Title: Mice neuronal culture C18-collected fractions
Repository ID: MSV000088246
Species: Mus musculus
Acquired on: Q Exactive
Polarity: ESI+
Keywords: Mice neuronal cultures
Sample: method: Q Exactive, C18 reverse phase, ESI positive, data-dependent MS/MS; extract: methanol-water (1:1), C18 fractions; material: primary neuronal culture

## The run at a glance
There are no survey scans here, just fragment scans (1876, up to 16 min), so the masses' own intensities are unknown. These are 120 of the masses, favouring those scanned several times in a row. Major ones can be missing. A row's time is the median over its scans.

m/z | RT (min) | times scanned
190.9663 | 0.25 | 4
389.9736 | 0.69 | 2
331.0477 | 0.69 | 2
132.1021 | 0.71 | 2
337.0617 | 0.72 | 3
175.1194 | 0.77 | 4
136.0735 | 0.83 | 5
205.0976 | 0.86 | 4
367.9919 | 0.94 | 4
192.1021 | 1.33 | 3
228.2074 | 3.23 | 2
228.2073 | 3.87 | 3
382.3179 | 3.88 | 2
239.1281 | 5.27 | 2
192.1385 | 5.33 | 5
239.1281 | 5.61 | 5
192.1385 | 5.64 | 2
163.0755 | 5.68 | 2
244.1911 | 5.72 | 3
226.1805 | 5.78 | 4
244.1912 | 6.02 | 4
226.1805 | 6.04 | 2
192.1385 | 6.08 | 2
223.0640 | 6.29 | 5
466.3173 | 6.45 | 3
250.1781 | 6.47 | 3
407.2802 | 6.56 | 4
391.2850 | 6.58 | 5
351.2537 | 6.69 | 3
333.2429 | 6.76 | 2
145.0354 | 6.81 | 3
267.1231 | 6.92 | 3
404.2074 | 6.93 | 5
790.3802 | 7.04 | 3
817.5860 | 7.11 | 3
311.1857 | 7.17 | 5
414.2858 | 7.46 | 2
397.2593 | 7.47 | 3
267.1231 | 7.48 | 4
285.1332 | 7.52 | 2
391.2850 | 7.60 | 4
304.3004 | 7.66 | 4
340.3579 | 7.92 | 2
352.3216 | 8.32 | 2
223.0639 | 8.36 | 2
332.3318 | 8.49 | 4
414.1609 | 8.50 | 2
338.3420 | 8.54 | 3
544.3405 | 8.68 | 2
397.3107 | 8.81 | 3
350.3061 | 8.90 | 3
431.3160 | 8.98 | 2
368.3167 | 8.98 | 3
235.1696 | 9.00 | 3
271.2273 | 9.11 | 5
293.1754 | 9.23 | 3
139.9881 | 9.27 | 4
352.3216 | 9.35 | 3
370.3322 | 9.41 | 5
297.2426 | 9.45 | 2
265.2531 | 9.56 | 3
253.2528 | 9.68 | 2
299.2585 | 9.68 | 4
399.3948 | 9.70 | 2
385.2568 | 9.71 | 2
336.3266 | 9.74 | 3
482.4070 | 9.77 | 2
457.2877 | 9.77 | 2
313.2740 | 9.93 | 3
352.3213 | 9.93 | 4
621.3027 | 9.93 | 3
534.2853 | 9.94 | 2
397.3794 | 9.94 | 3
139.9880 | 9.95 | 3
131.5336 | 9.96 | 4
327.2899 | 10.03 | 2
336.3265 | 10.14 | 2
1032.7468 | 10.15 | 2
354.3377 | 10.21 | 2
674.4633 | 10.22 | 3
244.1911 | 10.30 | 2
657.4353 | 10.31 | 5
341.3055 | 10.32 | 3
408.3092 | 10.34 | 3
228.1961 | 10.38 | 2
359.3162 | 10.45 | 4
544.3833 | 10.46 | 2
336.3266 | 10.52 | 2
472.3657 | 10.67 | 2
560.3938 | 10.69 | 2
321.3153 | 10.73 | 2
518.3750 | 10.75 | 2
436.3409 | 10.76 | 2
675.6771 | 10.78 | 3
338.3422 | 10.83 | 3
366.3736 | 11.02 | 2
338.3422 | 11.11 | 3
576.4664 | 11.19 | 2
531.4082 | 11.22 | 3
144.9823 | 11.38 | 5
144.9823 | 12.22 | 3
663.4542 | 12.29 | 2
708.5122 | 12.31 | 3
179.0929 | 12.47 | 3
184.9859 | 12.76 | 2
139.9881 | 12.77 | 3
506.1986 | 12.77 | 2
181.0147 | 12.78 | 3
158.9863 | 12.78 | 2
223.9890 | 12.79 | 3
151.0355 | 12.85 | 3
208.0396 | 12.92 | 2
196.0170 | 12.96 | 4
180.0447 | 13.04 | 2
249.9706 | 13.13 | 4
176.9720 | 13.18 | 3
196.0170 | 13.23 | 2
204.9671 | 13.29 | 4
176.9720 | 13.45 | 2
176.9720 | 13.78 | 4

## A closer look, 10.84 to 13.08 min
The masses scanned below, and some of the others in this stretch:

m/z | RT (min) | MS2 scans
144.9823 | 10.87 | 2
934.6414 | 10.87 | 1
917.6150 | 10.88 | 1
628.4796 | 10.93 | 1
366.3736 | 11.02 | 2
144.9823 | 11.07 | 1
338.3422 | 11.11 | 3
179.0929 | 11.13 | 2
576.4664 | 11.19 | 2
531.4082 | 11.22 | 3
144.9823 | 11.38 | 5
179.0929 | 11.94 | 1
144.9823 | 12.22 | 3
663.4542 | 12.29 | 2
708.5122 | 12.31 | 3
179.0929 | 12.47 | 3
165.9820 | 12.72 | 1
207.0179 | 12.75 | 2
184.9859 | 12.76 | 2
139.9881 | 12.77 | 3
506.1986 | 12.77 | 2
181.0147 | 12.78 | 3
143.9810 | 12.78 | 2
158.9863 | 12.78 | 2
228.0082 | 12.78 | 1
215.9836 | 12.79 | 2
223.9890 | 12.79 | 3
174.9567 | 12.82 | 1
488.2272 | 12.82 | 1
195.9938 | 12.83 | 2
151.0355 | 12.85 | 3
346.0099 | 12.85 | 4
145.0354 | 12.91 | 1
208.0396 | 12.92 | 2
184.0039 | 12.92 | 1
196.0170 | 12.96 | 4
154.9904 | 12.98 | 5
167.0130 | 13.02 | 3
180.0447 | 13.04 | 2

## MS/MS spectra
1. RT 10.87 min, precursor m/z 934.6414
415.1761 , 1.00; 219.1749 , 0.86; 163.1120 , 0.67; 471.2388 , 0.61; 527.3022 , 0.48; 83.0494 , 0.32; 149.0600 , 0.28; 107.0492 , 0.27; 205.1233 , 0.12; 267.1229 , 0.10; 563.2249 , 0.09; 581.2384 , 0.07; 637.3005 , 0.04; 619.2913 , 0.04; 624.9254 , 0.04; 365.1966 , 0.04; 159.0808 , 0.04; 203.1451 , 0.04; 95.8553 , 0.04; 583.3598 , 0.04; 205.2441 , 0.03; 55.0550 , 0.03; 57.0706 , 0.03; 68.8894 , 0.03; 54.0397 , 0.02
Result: Tentatively CC(C)(C)c1cc(CCC(=O)OCC(CO)(COC(=O)CCc2cc(C(C)(C)C)c(O)c(C(C)(C)C)c2)COC(=O)CCc2cc(C(C)(C)C)c(O)c(C(C)(C)C)c2)cc(C(C)(C)C)c1O (C56H84O10, [M+NH4]+). Class: Benzene and substituted derivatives.
Possible structures for C56H84O10 [M+NH4]+ (probability):
0.66 CC(C)(C)c1cc(CCC(=O)OCC(CO)(COC(=O)CCc2cc(C(C)(C)C)c(O)c(C(C)(C)C)c2)COC(=O)CCc2cc(C(C)(C)C)c(O)c(C(C)(C)C)c2)cc(C(C)(C)C)c1O
0.34 none of these
Annotated peaks:
m/z 637.3005 C36H45O10+
m/z 581.2384 C32H37O10+
m/z 527.3022 C31H43O7+
m/z 471.2388 C27H35O7+
m/z 415.1761 C23H27O7+
m/z 365.1966 C20H29O6+
m/z 267.1229 C14H19O5+
m/z 219.1749 C15H23O+
m/z 205.1233 C13H17O2+
m/z 163.1120 C11H15O+
m/z 159.0808 C11H11O+
m/z 149.0600 C9H9O2+
m/z 107.0492 C7H7O+
m/z 83.0494 C5H7O+

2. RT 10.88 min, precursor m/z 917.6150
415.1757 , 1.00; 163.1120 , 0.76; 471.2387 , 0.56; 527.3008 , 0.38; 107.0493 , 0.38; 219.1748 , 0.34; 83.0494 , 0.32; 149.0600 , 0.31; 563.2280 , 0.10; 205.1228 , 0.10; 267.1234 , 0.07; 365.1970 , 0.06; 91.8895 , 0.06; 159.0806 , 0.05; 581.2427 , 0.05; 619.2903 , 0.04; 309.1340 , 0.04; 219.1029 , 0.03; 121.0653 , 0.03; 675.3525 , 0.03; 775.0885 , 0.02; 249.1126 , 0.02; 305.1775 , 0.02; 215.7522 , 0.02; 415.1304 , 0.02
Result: Appears at about the same time as scan 1, and together they fit one molecule, C56H84O10, as [M+NH4]+ there and [M+H]+ here. [M+H]+ of C56H84O10, probably CC(C)(C)c1cc(CCC(=O)OCC(CO)(COC(=O)CCc2cc(C(C)(C)C)c(O)c(C(C)(C)C)c2)COC(=O)CCc2cc(C(C)(C)C)c(O)c(C(C)(C)C)c2)cc(C(C)(C)C)c1O.
Possible structures for C56H84O10 [M+H]+ (probability):
0.74 CC(C)(C)c1cc(CCC(=O)OCC(CO)(COC(=O)CCc2cc(C(C)(C)C)c(O)c(C(C)(C)C)c2)COC(=O)CCc2cc(C(C)(C)C)c(O)c(C(C)(C)C)c2)cc(C(C)(C)C)c1O
0.26 none of these
Annotated peaks:
m/z 619.2903 C36H43O9+
m/z 563.2280 C32H35O9+
m/z 527.3008 C31H43O7+
m/z 471.2387 C27H35O7+
m/z 415.1757 C23H27O7+
m/z 365.1970 C20H29O6+
m/z 267.1234 C14H19O5+
m/z 219.1748 C15H23O+ (*Cc1cc(C(C)(C)C)c(O)c(C(C)(C)C)c1)
m/z 205.1228 C13H17O2+
m/z 163.1120 C11H15O+
m/z 159.0806 C11H11O+
m/z 149.0600 C9H9O2+
m/z 107.0493 C7H7O+ hydroxybenzyl
m/z 83.0494 C5H7O+

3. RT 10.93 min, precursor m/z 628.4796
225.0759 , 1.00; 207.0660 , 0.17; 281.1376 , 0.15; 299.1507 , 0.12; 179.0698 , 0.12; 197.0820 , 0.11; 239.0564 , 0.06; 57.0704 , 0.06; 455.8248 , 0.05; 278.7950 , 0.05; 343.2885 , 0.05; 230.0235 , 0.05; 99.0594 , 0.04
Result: Likely formula C35H62O8 ([M+NH4]+, ion C35H66NO8+).
Annotated peaks:
m/z 225.0759 C11H13O5+
m/z 207.0660 C11H11O4+
m/z 197.0820 C10H13O4+
m/z 179.0698 C10H11O3+
m/z 57.0704 C4H9+

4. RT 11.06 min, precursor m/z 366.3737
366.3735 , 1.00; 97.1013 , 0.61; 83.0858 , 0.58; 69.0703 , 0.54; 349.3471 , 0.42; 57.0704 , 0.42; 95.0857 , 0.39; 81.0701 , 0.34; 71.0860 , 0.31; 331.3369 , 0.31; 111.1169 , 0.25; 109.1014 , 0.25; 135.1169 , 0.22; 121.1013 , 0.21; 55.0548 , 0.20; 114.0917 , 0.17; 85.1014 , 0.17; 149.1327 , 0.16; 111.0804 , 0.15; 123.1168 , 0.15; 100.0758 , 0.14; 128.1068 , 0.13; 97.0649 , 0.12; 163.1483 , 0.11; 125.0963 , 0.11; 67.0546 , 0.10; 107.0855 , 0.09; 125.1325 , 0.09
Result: Likely formula C24H47NO ([M+H]+, ion C24H48NO+). Class: Fatty Acyls.
Annotated peaks:
m/z 366.3735 C24H48NO+ precursor
m/z 349.3471 C24H45O+ loss of NH3
m/z 331.3369 C24H43+ loss of H2O + NH3
m/z 163.1483 C12H19+
m/z 149.1327 C11H17+
m/z 135.1169 C10H15+
m/z 128.1068 C7H14NO+
m/z 125.1325 C9H17+
m/z 125.0963 C8H13O+
m/z 123.1168 C9H15+
m/z 121.1013 C9H13+
m/z 114.0917 C6H12NO+
m/z 111.1169 C8H15+
m/z 111.0804 C7H11O+
m/z 109.1014 C8H13+
m/z 107.0855 C8H11+
m/z 100.0758 C5H10NO+
m/z 97.1013 C7H13+
m/z 97.0649 C6H9O+
m/z 95.0857 C7H11+
m/z 85.1014 C6H13+
m/z 83.0858 C6H11+
m/z 81.0701 C6H9+
m/z 71.0860 C5H11+
m/z 69.0703 C5H9+
m/z 67.0546 C5H7+
m/z 57.0704 C4H9+
m/z 55.0548 C4H7+

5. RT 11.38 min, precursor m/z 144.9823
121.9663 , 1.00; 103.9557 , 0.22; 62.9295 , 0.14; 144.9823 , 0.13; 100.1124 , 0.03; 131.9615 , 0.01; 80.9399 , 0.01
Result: Reads as inorganic or metal-containing ion.

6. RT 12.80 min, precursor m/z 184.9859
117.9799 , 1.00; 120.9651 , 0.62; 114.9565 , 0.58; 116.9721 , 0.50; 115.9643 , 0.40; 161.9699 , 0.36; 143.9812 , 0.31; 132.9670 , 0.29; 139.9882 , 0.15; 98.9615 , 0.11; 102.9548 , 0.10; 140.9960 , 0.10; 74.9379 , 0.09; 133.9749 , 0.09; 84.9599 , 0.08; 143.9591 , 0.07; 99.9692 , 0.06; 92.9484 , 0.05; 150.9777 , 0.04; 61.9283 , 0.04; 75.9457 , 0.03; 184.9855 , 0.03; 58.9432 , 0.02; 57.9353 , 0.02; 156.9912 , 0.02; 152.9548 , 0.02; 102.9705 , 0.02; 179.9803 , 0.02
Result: Reads as inorganic or metal-containing ion.

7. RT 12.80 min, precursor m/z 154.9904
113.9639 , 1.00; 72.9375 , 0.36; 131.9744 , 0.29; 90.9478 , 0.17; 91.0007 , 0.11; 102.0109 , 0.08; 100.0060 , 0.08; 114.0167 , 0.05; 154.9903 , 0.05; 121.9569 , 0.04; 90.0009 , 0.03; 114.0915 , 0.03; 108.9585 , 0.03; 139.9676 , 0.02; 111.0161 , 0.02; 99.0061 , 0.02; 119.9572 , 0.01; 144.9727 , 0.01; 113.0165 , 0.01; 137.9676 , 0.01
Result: Reads as inorganic or metal-containing ion.

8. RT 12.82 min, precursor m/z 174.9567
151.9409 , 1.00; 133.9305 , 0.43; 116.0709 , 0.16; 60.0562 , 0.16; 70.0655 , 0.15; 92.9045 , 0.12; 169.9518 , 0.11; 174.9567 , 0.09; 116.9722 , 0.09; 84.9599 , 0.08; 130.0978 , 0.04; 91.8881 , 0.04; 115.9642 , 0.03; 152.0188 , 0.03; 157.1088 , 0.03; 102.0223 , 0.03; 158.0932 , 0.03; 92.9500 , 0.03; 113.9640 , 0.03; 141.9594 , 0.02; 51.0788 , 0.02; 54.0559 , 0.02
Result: Reads as inorganic or metal-containing ion.

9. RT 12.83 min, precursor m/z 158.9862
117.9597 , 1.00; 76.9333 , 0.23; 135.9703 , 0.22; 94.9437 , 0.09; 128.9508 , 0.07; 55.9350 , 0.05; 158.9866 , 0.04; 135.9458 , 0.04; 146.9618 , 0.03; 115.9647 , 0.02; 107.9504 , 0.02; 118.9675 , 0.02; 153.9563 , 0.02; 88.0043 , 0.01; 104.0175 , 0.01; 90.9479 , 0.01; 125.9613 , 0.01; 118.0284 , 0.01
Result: Reads as inorganic or metal-containing ion.

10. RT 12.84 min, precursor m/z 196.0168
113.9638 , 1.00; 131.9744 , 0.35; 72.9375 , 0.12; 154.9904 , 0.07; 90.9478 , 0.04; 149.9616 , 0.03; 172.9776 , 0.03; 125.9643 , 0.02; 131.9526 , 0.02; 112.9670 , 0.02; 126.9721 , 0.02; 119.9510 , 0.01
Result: Reads as inorganic or metal-containing ion.

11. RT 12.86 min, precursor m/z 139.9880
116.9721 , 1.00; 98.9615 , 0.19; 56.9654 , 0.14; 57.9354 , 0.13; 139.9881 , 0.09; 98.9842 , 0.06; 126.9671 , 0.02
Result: Reads as inorganic or metal-containing ion.

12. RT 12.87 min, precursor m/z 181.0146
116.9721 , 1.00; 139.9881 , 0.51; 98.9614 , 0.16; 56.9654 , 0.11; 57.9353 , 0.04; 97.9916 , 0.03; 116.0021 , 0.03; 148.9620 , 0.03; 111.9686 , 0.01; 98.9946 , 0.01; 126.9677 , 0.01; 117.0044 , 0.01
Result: Reads as inorganic or metal-containing ion.

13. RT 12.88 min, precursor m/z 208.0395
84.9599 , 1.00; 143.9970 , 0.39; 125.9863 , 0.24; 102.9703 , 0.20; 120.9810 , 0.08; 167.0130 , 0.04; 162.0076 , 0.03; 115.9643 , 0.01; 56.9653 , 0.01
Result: Likely calcium adduct ion: CaC7H10N3O2+.

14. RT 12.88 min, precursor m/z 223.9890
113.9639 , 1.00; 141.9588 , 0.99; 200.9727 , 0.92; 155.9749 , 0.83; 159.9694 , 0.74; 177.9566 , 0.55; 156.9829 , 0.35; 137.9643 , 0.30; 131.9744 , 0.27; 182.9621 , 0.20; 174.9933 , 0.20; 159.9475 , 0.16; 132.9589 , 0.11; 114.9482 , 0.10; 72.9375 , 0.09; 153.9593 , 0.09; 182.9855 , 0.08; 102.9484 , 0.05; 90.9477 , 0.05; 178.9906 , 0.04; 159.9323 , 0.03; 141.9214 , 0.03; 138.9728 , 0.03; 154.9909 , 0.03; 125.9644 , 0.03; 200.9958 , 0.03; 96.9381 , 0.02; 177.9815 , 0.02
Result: Reads as inorganic or metal-containing ion.

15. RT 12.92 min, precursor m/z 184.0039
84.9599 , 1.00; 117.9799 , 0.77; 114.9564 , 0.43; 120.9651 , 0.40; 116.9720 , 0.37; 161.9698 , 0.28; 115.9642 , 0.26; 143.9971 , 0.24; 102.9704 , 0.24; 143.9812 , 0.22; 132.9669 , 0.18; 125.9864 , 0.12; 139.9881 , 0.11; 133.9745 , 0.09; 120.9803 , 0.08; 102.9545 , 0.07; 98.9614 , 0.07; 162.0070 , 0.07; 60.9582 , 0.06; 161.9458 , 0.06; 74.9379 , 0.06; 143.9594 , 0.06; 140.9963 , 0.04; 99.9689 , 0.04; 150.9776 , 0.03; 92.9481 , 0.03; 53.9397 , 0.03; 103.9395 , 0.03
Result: Reads as inorganic or metal-containing ion.

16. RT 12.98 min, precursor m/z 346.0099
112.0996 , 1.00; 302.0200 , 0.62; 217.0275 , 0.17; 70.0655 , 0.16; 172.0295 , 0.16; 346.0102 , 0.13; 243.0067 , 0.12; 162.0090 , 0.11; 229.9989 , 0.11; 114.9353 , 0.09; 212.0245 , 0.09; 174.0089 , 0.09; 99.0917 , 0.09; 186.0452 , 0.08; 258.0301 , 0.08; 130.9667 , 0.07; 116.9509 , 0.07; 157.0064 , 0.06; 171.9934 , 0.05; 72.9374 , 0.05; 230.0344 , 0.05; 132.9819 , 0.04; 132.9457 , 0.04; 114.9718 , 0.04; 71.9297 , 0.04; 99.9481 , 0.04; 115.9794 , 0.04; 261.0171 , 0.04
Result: Precursor loses CO2 to 302.0200. Small ions: 99.0917 C5H11N2+, 70.0655 C4H8N+.

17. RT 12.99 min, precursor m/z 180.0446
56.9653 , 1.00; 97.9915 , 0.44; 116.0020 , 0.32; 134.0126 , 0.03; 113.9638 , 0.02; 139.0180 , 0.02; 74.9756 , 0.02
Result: Likely calcium adduct ion: CaC6H10N3O+.

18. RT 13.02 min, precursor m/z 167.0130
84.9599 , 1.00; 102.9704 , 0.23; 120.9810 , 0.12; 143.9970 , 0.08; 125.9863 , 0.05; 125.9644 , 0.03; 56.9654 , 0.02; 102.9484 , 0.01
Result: Reads as inorganic or metal-containing ion.

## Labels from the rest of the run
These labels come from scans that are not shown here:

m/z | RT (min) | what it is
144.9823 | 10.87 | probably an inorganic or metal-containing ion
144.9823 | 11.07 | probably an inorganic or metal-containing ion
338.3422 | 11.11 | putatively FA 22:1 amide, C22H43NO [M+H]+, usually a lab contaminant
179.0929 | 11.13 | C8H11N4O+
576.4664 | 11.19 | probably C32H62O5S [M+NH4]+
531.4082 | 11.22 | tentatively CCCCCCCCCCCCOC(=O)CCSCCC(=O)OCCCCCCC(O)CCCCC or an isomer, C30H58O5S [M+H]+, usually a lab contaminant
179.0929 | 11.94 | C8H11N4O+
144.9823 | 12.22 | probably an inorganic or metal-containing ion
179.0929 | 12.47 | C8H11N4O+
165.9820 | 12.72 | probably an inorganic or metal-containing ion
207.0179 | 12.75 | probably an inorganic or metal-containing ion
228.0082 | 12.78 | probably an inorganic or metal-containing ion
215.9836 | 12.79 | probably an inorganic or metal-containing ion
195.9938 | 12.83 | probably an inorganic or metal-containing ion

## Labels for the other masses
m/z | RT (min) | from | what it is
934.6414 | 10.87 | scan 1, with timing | probably [M+NH4]+ of the molecule that gives 917.6150 (C56H84O10), usually a lab contaminant
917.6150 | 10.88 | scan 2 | likely CC(C)(C)c1cc(CCC(=O)OCC(CO)(COC(=O)CCc2cc(C(C)(C)C)c(O)c(C(C)(C)C)c2)COC(=O)CCc2cc(C(C)(C)C)c(O)c(C(C)(C)C)c2)cc(C(C)(C)C)c1O, C56H84O10 [M+H]+, usually a lab contaminant
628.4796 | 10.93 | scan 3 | probably C35H62O8 [M+NH4]+
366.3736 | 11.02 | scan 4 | probably C24H47NO [M+H]+
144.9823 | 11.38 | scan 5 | probably an inorganic or metal-containing ion
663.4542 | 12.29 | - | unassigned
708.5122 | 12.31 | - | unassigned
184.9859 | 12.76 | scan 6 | probably an inorganic or metal-containing ion
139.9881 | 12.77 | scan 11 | probably an inorganic or metal-containing ion
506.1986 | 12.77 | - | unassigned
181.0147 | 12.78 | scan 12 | probably an inorganic or metal-containing ion
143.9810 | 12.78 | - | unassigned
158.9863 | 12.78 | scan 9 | probably an inorganic or metal-containing ion
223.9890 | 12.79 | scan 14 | probably an inorganic or metal-containing ion
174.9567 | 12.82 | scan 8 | probably an inorganic or metal-containing ion
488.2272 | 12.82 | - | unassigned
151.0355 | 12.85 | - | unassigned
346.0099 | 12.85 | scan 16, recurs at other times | unassigned (perhaps background, or a peak's tail)
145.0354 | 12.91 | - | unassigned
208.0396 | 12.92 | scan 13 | probably a calcium adduct ion
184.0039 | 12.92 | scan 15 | probably an inorganic or metal-containing ion
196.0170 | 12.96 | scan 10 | probably an inorganic or metal-containing ion
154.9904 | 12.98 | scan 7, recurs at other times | probably an inorganic or metal-containing ion (perhaps background, or a peak's tail)
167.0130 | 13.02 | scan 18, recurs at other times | probably an inorganic or metal-containing ion (perhaps background, or a peak's tail)
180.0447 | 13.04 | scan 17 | probably a calcium adduct ion

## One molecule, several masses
- At 10.88 min, 2 masses probably come from one molecule, likely CC(C)(C)c1cc(CCC(=O)OCC(CO)(COC(=O)CCc2cc(C(C)(C)C)c(O)c(C(C)(C)C)c2)COC(=O)CCc2cc(C(C)(C)C)c(O)c(C(C)(C)C)c2)cc(C(C)(C)C)c1O (C56H84O10), usually a lab contaminant: 917.6150 [M+H]+ and 934.6414 [M+NH4]+.